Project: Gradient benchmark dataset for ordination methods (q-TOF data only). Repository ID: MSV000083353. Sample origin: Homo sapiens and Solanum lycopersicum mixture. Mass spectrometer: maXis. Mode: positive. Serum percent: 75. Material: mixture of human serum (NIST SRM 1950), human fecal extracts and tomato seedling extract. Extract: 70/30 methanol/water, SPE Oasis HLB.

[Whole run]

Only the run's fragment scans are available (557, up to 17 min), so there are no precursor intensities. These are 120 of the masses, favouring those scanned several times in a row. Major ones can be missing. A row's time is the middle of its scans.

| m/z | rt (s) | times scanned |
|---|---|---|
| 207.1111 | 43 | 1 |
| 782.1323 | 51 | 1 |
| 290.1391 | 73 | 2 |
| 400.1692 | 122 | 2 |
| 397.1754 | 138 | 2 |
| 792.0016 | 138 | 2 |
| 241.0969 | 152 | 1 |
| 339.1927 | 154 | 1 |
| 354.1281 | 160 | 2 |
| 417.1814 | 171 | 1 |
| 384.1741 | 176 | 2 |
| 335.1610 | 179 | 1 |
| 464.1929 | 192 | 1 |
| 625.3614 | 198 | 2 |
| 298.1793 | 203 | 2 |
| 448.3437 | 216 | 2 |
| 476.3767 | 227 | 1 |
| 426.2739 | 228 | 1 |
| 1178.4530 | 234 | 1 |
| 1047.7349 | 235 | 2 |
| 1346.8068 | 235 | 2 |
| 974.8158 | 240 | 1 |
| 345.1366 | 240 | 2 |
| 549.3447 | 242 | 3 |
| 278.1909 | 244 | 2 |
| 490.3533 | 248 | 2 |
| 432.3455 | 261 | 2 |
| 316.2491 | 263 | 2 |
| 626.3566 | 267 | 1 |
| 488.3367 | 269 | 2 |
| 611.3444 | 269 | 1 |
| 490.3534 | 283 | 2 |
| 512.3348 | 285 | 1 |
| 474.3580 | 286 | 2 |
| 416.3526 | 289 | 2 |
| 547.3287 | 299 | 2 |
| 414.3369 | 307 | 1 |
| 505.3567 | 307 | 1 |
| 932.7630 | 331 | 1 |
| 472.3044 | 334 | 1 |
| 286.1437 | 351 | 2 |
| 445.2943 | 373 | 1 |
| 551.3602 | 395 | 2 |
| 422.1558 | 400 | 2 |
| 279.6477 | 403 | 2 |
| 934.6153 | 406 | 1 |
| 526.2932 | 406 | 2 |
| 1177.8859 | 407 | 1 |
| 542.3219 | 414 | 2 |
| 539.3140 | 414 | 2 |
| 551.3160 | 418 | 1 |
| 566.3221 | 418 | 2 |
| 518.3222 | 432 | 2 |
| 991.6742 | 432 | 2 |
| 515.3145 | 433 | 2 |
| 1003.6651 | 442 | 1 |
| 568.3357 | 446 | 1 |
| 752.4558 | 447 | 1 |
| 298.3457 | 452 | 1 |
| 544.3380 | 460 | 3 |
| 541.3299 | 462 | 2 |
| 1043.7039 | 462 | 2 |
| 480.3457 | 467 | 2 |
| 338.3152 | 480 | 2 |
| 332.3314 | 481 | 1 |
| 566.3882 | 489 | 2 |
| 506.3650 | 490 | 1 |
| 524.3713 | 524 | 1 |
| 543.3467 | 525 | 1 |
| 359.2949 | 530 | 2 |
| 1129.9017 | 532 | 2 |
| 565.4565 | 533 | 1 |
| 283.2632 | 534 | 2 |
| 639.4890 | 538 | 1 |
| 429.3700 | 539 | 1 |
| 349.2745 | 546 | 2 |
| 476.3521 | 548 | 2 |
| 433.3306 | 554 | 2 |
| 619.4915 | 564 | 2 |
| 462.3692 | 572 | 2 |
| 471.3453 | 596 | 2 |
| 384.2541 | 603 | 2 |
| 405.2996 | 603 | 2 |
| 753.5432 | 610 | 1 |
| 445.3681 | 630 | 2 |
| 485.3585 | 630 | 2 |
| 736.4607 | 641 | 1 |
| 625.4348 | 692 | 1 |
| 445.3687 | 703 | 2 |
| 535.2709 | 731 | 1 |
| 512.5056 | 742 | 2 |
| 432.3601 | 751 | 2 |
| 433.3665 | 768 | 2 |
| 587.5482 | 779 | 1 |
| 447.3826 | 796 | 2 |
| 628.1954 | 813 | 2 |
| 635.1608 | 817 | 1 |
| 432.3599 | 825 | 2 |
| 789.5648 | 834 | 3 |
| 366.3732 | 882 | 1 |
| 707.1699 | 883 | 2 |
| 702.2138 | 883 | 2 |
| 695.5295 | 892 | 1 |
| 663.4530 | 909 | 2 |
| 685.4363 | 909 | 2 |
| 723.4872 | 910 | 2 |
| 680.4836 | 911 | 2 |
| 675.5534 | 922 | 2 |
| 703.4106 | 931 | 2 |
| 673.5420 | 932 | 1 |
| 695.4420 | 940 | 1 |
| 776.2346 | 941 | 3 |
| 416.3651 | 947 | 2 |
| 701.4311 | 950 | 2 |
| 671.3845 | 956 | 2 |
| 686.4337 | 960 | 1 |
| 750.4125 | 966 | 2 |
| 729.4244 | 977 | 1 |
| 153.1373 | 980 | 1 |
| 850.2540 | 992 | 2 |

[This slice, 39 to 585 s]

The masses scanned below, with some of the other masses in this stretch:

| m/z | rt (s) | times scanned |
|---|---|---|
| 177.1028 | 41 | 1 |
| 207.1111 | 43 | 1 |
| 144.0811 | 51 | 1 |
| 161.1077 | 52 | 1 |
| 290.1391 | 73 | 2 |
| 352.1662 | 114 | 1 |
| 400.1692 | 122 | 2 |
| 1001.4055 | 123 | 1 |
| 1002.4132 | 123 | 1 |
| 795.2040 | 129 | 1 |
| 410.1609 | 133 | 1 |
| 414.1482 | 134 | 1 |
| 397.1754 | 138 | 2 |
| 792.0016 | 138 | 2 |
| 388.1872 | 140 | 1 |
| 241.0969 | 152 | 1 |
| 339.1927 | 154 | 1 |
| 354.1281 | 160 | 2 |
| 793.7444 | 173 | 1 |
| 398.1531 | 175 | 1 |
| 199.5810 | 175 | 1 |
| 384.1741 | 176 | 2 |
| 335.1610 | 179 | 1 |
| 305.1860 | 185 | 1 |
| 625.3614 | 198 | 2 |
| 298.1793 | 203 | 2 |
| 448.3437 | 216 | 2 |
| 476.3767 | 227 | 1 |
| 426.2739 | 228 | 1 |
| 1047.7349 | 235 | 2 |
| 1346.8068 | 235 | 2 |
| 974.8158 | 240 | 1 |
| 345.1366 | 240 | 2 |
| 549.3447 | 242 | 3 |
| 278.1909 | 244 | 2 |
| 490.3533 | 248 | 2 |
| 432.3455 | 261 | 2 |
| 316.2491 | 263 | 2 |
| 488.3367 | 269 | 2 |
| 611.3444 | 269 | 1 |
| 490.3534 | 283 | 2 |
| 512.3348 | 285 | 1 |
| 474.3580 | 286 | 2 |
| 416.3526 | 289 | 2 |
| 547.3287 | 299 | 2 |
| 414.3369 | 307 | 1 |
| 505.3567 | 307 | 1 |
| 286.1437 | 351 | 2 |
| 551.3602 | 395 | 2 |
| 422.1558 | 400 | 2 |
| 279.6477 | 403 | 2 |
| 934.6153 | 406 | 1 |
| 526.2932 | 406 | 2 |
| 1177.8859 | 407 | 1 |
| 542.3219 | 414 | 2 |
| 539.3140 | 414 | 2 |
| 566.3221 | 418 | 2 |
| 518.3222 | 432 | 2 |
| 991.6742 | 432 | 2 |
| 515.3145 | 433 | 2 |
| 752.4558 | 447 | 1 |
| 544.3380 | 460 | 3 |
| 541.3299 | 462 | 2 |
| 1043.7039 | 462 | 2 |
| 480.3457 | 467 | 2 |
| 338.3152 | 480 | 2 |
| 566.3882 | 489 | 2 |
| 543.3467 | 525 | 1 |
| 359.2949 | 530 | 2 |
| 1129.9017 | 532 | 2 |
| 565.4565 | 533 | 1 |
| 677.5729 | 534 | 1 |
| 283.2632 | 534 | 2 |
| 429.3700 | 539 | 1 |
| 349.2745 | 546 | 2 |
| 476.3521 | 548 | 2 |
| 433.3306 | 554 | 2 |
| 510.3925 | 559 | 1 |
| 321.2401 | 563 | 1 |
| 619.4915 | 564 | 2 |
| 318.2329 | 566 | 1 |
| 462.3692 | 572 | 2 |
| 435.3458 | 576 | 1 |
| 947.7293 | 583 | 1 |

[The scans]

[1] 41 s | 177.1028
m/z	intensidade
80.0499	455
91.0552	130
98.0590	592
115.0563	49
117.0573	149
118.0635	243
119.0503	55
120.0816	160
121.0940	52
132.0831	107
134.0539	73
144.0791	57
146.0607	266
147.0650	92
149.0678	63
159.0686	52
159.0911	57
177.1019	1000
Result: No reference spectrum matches. No formula scored well. Losses from the precursor: CH5N to 146.0607. Fragments with one fitting formula: 159.0911 C10H11N2+, 80.0499 C5H6N+.

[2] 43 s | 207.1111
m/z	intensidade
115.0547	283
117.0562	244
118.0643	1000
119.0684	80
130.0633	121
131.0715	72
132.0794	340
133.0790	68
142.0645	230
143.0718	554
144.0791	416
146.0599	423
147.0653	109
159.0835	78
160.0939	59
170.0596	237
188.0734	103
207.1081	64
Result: Ion formula C9H16N2NaO2+; adduct and structure open. This ion alone may not settle the call.

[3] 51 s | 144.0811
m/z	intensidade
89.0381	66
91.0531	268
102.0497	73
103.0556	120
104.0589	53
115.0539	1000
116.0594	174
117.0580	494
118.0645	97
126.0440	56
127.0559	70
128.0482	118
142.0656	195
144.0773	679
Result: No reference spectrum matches. No formula scored well. Fragments with one fitting formula: 118.0645 C8H8N+, 115.0539 C9H7+, 89.0381 C7H5+.

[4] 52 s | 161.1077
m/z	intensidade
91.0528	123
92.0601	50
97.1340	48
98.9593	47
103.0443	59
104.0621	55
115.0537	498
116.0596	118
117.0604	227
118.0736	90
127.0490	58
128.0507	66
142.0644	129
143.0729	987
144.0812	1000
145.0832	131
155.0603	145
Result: Likely Tryptamine, NCCc1c[nH]c2ccccc12 (C10H12N2, [M+H]+). (p = 0.81). Likely class: Indoles and derivatives.
Structure candidates for C10H12N2 [M+H]+, most likely first: 0.81 Tryptamine, NCCc1c[nH]c2ccccc12 | 0.19 none of these
Annotated peaks: m/z 144.0812 C10H10N+ | m/z 143.0729 C10H9N+• | m/z 115.0537 C9H7+

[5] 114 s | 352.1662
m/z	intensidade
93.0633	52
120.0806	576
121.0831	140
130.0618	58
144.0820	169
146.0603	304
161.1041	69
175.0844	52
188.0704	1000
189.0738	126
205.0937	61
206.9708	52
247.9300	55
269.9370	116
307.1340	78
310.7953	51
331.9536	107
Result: Likely H-phe-trp-oh, NC(Cc1ccccc1)C(=O)NC(Cc1c[nH]c2ccccc12)C(=O)O or a close isomer (C20H21N3O3, [M+H]+). This scan alone may not settle the call. (p = 0.83).
Annotated peaks: m/z 188.0704 C11H10NO2+ | m/z 146.0603 C9H8NO+ | m/z 120.0806 C8H10N+

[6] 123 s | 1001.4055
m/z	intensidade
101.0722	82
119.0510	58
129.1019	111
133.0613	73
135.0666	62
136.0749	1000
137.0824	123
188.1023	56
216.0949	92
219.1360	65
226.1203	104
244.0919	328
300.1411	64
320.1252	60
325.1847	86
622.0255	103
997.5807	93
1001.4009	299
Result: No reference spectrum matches. No formula scored well. Fragments with one fitting formula: 129.1019 C6H13N2O+.

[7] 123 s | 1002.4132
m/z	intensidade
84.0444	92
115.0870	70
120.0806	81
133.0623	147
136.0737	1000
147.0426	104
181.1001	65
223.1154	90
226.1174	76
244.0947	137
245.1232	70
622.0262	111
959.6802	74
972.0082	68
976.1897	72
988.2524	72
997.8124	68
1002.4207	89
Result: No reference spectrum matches. No formula scored well. Fragments with one fitting formula: 120.0806 C8H10N+, 115.0870 C5H11N2O+, 84.0444 C4H6NO+.

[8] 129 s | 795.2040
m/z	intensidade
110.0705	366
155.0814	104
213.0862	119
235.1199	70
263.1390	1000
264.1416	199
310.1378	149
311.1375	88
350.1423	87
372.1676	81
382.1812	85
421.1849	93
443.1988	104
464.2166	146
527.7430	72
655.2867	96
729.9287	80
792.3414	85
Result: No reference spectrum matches. No formula scored well. Fragments with one fitting formula: 155.0814 C7H11N2O2+, 110.0705 C5H8N3+. Often a marker: 110.0705 (histidine immonium); isomers are possible.

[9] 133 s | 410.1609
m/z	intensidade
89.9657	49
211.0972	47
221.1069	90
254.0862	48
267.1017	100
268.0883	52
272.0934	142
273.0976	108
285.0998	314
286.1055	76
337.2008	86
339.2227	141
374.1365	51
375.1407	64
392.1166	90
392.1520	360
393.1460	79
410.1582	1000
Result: Ion formula C23H24NO6+; adduct and structure open. This scan alone may not settle the call.

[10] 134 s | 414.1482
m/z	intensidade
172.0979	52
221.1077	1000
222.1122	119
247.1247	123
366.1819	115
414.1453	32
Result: Ion C21H24N3O4S+, likely [M+H]+ of C21H23N3O4S; structure open.

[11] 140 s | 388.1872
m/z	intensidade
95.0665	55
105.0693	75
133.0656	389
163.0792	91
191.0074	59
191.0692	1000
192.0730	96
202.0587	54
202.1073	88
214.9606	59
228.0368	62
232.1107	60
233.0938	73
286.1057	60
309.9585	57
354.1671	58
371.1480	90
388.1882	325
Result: Best ion formula, uncertain: C20H26N3O5+. (p = 0.58).
Annotated peaks: m/z 388.1882 precursor | m/z 286.1057 C16H16NO4+ | m/z 232.1107 C17H14N+ | m/z 202.1073 C9H16NO4+ | m/z 191.0692 C11H11O3+ | m/z 105.0693 C8H9+

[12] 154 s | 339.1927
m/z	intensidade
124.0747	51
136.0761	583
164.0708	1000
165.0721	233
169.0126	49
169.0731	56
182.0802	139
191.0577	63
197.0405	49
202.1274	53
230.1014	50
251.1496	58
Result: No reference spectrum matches. Candidate ion formulas, none certain: C17H27N2O5+ 0.09. Fragments with one fitting formula: 136.0761 C8H10NO+. Often a marker: 136.0761 (tyrosine immonium); isomers are possible.

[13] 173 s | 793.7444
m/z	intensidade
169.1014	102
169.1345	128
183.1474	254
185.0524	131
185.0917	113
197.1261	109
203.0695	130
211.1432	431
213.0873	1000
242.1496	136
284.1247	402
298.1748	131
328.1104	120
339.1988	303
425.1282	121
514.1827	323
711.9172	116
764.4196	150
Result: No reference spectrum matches. No formula scored well. Fragments with one fitting formula: 169.1014 C13H13+.

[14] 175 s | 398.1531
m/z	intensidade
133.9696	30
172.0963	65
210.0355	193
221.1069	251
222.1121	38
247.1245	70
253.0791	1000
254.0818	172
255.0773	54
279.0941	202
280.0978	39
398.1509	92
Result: Likely O=C(O)COCCN1CCN(C2=Nc3ccccc3Sc3ccccc32)CC1 (C21H23N3O3S, [M+H]+). (p = 0.73). Likely class: Benzothiazepines.
Structure candidates for C21H23N3O3S [M+H]+, most likely first: 0.73 O=C(O)COCCN1CCN(C2=Nc3ccccc3Sc3ccccc32)CC1 | 0.27 none of these
Annotated peaks: m/z 398.1509 precursor | m/z 279.0941 C17H15N2S+ | m/z 253.0791 C15H13N2S+ | m/z 247.1245 C14H19N2S+ | m/z 221.1069 C15H13N2+ | m/z 172.0963 C8H14NO3+

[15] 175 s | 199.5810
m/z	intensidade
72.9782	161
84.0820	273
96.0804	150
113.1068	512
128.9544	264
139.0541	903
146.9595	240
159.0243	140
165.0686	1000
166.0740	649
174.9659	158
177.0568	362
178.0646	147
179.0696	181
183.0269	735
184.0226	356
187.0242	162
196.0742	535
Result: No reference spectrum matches. No formula scored well.

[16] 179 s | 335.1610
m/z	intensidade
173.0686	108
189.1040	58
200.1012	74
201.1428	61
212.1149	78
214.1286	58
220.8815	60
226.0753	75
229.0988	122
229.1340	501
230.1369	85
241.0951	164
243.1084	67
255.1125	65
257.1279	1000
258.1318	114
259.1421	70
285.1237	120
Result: Ion C17H23N2O5+, likely [M+H]+ of C17H22N2O5; structure open. (p = 0.70).
Annotated peaks: m/z 285.1237 C16H17N2O3+ | m/z 259.1421 C15H19N2O2+ | m/z 257.1279 C15H17N2O2+ | m/z 255.1125 C15H15N2O2+ | m/z 229.1340 C14H17N2O+

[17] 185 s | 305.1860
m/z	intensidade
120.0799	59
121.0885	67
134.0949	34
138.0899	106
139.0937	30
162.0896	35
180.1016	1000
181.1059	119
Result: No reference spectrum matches. Candidate ion formulas, none certain: C17H25N2O3+ 0.51. Top candidate: [M+H]+ of C17H24N2O3. If C17H25N2O3+: assigned ions: 180.1016 C10H14NO2+, 120.0799 C8H10N+.

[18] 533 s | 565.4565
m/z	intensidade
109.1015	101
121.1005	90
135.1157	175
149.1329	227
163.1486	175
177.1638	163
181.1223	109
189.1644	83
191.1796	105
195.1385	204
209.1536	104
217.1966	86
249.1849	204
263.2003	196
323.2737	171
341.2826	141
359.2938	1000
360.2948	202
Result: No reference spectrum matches. No formula scored well. Fragments with one fitting formula: 149.1329 C11H17+, 135.1157 C10H15+, 121.1005 C9H13+, 109.1015 C8H13+.

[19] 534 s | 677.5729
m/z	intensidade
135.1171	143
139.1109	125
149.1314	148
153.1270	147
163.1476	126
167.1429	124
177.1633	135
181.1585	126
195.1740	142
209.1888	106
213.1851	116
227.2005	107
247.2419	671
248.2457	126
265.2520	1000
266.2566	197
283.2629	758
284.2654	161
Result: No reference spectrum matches. Candidate ion formulas, none certain: C42H77O6+ 0.81. Top candidate: [M+H]+ of C42H76O6. If C42H77O6+: assigned product ions: 283.2629 C18H35O2+, 265.2520 C18H33O+, 247.2419 C18H31+, 227.2005 C14H27O2+, 213.1851 C13H25O2+, 209.1888 C14H25O+, 195.1740 C13H23O+, 181.1585 C12H21O+, 177.1633 C13H21+, 167.1429 C11H19O+, 163.1476 C12H19+, 153.1270 C10H17O+, 149.1314 C11H17+, 139.1109 C9H15O+, 135.1171 C10H15+.

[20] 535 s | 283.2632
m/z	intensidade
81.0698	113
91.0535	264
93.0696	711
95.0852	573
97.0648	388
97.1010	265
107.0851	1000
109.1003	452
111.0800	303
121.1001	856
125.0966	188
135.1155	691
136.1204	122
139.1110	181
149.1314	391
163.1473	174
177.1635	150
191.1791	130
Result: Ion C18H35O2+, likely [M+H]+ of C18H34O2; structure open. (p = 0.87). Likely class: Fatty Acyls.
Annotated peaks: m/z 149.1314 C11H17+ | m/z 139.1110 C9H15O+ | m/z 135.1155 C10H15+ | m/z 125.0966 C8H13O+ | m/z 121.1001 C9H13+ | m/z 111.0800 C7H11O+ | m/z 109.1003 C8H13+ | m/z 107.0851 C8H11+ | m/z 97.1010 C7H13+ | m/z 97.0648 C6H9O+ | m/z 95.0852 C7H11+ | m/z 93.0696 C7H9+ | m/z 91.0535 C7H7+ | m/z 81.0698 C6H9+

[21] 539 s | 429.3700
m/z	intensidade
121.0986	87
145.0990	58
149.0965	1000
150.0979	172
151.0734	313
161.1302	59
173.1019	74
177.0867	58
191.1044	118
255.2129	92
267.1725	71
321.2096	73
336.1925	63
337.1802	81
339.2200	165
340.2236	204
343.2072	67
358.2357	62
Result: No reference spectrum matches. No formula scored well. Fragments with one fitting formula: 173.1019 C6H13N4O2+.

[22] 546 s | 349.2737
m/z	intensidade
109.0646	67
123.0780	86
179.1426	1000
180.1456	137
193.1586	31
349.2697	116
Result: Tentatively 12,15-Epoxy-13,14-dimethyleicosa-10,12,14-trienoic acid, CCCCCc1oc(C=CCCCCCCCCC(=O)O)c(C)c1C or a related isomer (C22H36O3, [M+H]+). (p = 0.51).
Structure candidates for C22H36O3 [M+H]+, most likely first: 0.39 12,15-Epoxy-13,14-dimethyleicosa-10,12,14-trienoic acid, CCCCCc1oc(C=CCCCCCCCCC(=O)O)c(C)c1C | 0.04 10-(4-octylfuran-3-yl)dec-8-enoic acid, CCCCCCCCc1cocc1CC=CCCCCCCC(=O)O | 0.57 none of these
Annotated peaks: m/z 349.2697 precursor | m/z 179.1426 C12H19O+ | m/z 109.0646 C7H9O+

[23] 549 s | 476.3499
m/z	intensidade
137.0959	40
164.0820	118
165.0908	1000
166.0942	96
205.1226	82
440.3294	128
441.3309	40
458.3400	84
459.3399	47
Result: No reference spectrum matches. Candidate ion formulas, none certain: C25H51NO5P+ 0.52. Top candidate: [M+H]+ of C25H50NO5P. If C25H51NO5P+: fragments: 458.3400 C25H49NO4P+, 440.3294 C25H47NO3P+, 205.1226 C13H17O2+, 165.0908 C10H13O2+.

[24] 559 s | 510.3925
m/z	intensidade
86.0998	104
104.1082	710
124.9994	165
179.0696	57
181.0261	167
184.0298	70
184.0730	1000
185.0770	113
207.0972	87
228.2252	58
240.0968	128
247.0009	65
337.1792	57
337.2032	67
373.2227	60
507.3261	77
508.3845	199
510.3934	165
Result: Ion C26H57NO6P+, likely [M+H]+ of C26H56NO6P; structure open. (p = 0.92). Likely class: Glycerophospholipids. This scan alone may not settle the call.
Annotated peaks: m/z 510.3934 precursor | m/z 184.0730 C5H15NO4P+ | m/z 181.0261 C5H10O5P+ | m/z 179.0696 C10H11O3+ | m/z 124.9994 C2H6O4P+

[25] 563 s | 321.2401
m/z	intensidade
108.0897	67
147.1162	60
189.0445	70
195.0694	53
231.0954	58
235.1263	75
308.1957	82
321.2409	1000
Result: Ion formula C18H34NaO3+; adduct and structure open. This ion alone may not settle the call.

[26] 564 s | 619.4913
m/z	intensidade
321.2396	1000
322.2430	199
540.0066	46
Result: Best ion formula, uncertain: C36H68NaO6+. (p = 0.82).
Annotated peaks: m/z 321.2396 C18H34NaO3+

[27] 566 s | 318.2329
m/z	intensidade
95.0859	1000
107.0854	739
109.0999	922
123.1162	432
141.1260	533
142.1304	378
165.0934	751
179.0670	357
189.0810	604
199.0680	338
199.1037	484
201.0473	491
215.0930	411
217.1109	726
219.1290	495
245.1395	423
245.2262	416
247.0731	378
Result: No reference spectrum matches. No formula scored well. Fragments with one fitting formula: 107.0854 C8H11+, 95.0859 C7H11+.

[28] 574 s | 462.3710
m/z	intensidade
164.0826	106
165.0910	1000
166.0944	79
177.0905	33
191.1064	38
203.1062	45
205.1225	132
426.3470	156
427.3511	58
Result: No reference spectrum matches. Candidate ion formulas, none certain: C25H53NO4P+ 0.89; C27H48N3O3+ 0.09. Top candidate: [M+H]+ of C25H52NO4P. Losses from the precursor: 2 H2O to 426.3470.

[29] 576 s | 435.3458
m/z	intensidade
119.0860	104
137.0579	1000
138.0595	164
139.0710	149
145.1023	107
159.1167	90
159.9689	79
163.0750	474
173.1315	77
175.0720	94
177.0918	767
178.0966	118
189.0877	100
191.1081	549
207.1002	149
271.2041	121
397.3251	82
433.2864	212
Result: Best ion formula, uncertain: C27H47O4+. This scan alone may not settle the call.

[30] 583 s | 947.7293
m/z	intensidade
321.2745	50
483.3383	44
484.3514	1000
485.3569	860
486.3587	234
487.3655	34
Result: Best ion formula, uncertain: C58H100NaO8+. This ion alone may not settle the call. (p = 0.72).
Annotated peaks: m/z 485.3569 C29H50NaO4+ | m/z 321.2745 C19H38NaO2+

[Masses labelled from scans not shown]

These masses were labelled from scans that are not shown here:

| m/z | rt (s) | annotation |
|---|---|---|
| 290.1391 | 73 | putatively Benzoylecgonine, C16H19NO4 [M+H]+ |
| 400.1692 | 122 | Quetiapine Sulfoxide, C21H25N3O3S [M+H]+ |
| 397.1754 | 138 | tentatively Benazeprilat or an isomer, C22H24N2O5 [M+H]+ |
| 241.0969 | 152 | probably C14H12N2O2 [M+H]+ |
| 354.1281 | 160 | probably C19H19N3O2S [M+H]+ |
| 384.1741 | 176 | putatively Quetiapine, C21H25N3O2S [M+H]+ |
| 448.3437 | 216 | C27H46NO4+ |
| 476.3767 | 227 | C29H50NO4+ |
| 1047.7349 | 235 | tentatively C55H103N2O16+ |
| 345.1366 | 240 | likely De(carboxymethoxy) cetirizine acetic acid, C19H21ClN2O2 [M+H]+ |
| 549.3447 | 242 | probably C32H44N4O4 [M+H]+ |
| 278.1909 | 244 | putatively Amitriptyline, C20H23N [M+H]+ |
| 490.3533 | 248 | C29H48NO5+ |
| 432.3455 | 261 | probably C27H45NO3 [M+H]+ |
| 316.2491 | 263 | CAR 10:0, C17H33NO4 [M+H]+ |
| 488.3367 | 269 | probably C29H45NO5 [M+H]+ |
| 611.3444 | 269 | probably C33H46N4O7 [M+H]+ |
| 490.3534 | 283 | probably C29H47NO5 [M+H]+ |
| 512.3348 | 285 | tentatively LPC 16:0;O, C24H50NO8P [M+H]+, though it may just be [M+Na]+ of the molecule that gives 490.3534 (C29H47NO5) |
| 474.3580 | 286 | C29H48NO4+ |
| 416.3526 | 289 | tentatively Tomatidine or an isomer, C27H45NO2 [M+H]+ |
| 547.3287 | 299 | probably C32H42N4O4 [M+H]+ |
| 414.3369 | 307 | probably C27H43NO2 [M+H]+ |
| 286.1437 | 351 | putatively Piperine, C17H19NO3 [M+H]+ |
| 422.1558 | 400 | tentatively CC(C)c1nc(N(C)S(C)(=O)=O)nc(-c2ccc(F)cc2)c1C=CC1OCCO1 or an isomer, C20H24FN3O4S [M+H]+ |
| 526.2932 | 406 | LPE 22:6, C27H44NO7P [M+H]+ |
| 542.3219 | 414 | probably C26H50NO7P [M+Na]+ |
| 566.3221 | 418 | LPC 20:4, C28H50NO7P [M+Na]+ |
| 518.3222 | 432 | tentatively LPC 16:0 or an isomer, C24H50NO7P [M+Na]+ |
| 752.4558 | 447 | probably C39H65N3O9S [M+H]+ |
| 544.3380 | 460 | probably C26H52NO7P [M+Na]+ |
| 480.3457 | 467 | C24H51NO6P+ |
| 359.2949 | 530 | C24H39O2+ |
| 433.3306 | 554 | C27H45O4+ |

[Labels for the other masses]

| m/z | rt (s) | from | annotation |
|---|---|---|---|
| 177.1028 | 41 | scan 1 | unknown |
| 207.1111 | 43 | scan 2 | probably C9H16N2NaO2+ |
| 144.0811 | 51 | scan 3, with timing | probably [M+H-NH3]+ of the molecule that gives 161.1077 (likely Tryptamine) |
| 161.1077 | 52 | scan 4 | likely Tryptamine, C10H12N2 [M+H]+ |
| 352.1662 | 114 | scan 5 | likely H-phe-trp-oh or an isomer, C20H21N3O3 [M+H]+ |
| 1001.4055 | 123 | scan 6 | unknown |
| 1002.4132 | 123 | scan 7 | unknown |
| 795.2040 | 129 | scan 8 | unknown |
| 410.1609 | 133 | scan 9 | probably C23H24NO6+ |
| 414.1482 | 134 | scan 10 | probably C21H23N3O4S [M+H]+ |
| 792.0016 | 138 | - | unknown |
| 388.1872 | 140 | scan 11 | tentatively C20H26N3O5+ |
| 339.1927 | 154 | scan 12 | unknown |
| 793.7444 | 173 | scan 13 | unknown |
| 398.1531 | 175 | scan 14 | likely O=C(O)COCCN1CCN(C2=Nc3ccccc3Sc3ccccc32)CC1, C21H23N3O3S [M+H]+ |
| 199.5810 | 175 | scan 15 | unknown |
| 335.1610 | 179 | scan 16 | probably C17H22N2O5 [M+H]+ |
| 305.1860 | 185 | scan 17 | unknown |
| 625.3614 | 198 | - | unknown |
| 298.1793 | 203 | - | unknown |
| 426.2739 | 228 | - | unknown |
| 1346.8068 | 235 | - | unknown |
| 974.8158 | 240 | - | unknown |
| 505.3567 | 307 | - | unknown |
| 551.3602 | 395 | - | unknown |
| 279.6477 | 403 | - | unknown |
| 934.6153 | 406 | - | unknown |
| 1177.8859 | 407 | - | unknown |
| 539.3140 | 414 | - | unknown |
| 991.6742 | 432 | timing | probably [2M+H]+ of the molecule that gives 518.3222 (tentatively LPC 16:0 or an isomer) |
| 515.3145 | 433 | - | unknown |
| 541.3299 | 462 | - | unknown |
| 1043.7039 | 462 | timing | probably [2M+H]+ of the molecule that gives 544.3380 (C26H52NO7P) |
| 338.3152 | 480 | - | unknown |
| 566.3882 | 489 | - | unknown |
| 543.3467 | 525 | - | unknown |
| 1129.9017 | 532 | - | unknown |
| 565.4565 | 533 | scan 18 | unknown |
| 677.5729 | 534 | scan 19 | unknown |
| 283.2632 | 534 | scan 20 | probably C18H34O2 [M+H]+ |
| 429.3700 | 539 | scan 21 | unknown |
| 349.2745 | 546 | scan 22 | tentatively 12,15-Epoxy-13,14-dimethyleicosa-10,12,14-trienoic acid or an isomer, C22H36O3 [M+H]+ |
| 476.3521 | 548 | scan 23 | unknown |
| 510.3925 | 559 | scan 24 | probably C26H56NO6P [M+H]+ |
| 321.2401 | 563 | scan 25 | probably C18H34NaO3+ |
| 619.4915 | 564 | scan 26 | tentatively C36H68NaO6+ |
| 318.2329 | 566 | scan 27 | unknown |
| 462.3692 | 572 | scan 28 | unknown |
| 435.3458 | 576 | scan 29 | tentatively C27H47O4+ |
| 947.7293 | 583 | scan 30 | tentatively C58H100NaO8+ |

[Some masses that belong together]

- At 52 s, 2 masses probably come from one molecule, likely Tryptamine (C10H12N2): 161.1077 [M+H]+ and 144.0811 [M+H-NH3]+.
- At 432 s, 2 masses probably come from one molecule, tentatively LPC 16:0 or an isomer (C24H50NO7P): 518.3222 [M+Na]+ and 991.6742 [2M+H]+.
- At 460 s, 2 masses probably come from one molecule, C26H52NO7P: 544.3380 [M+Na]+ and 1043.7039 [2M+H]+.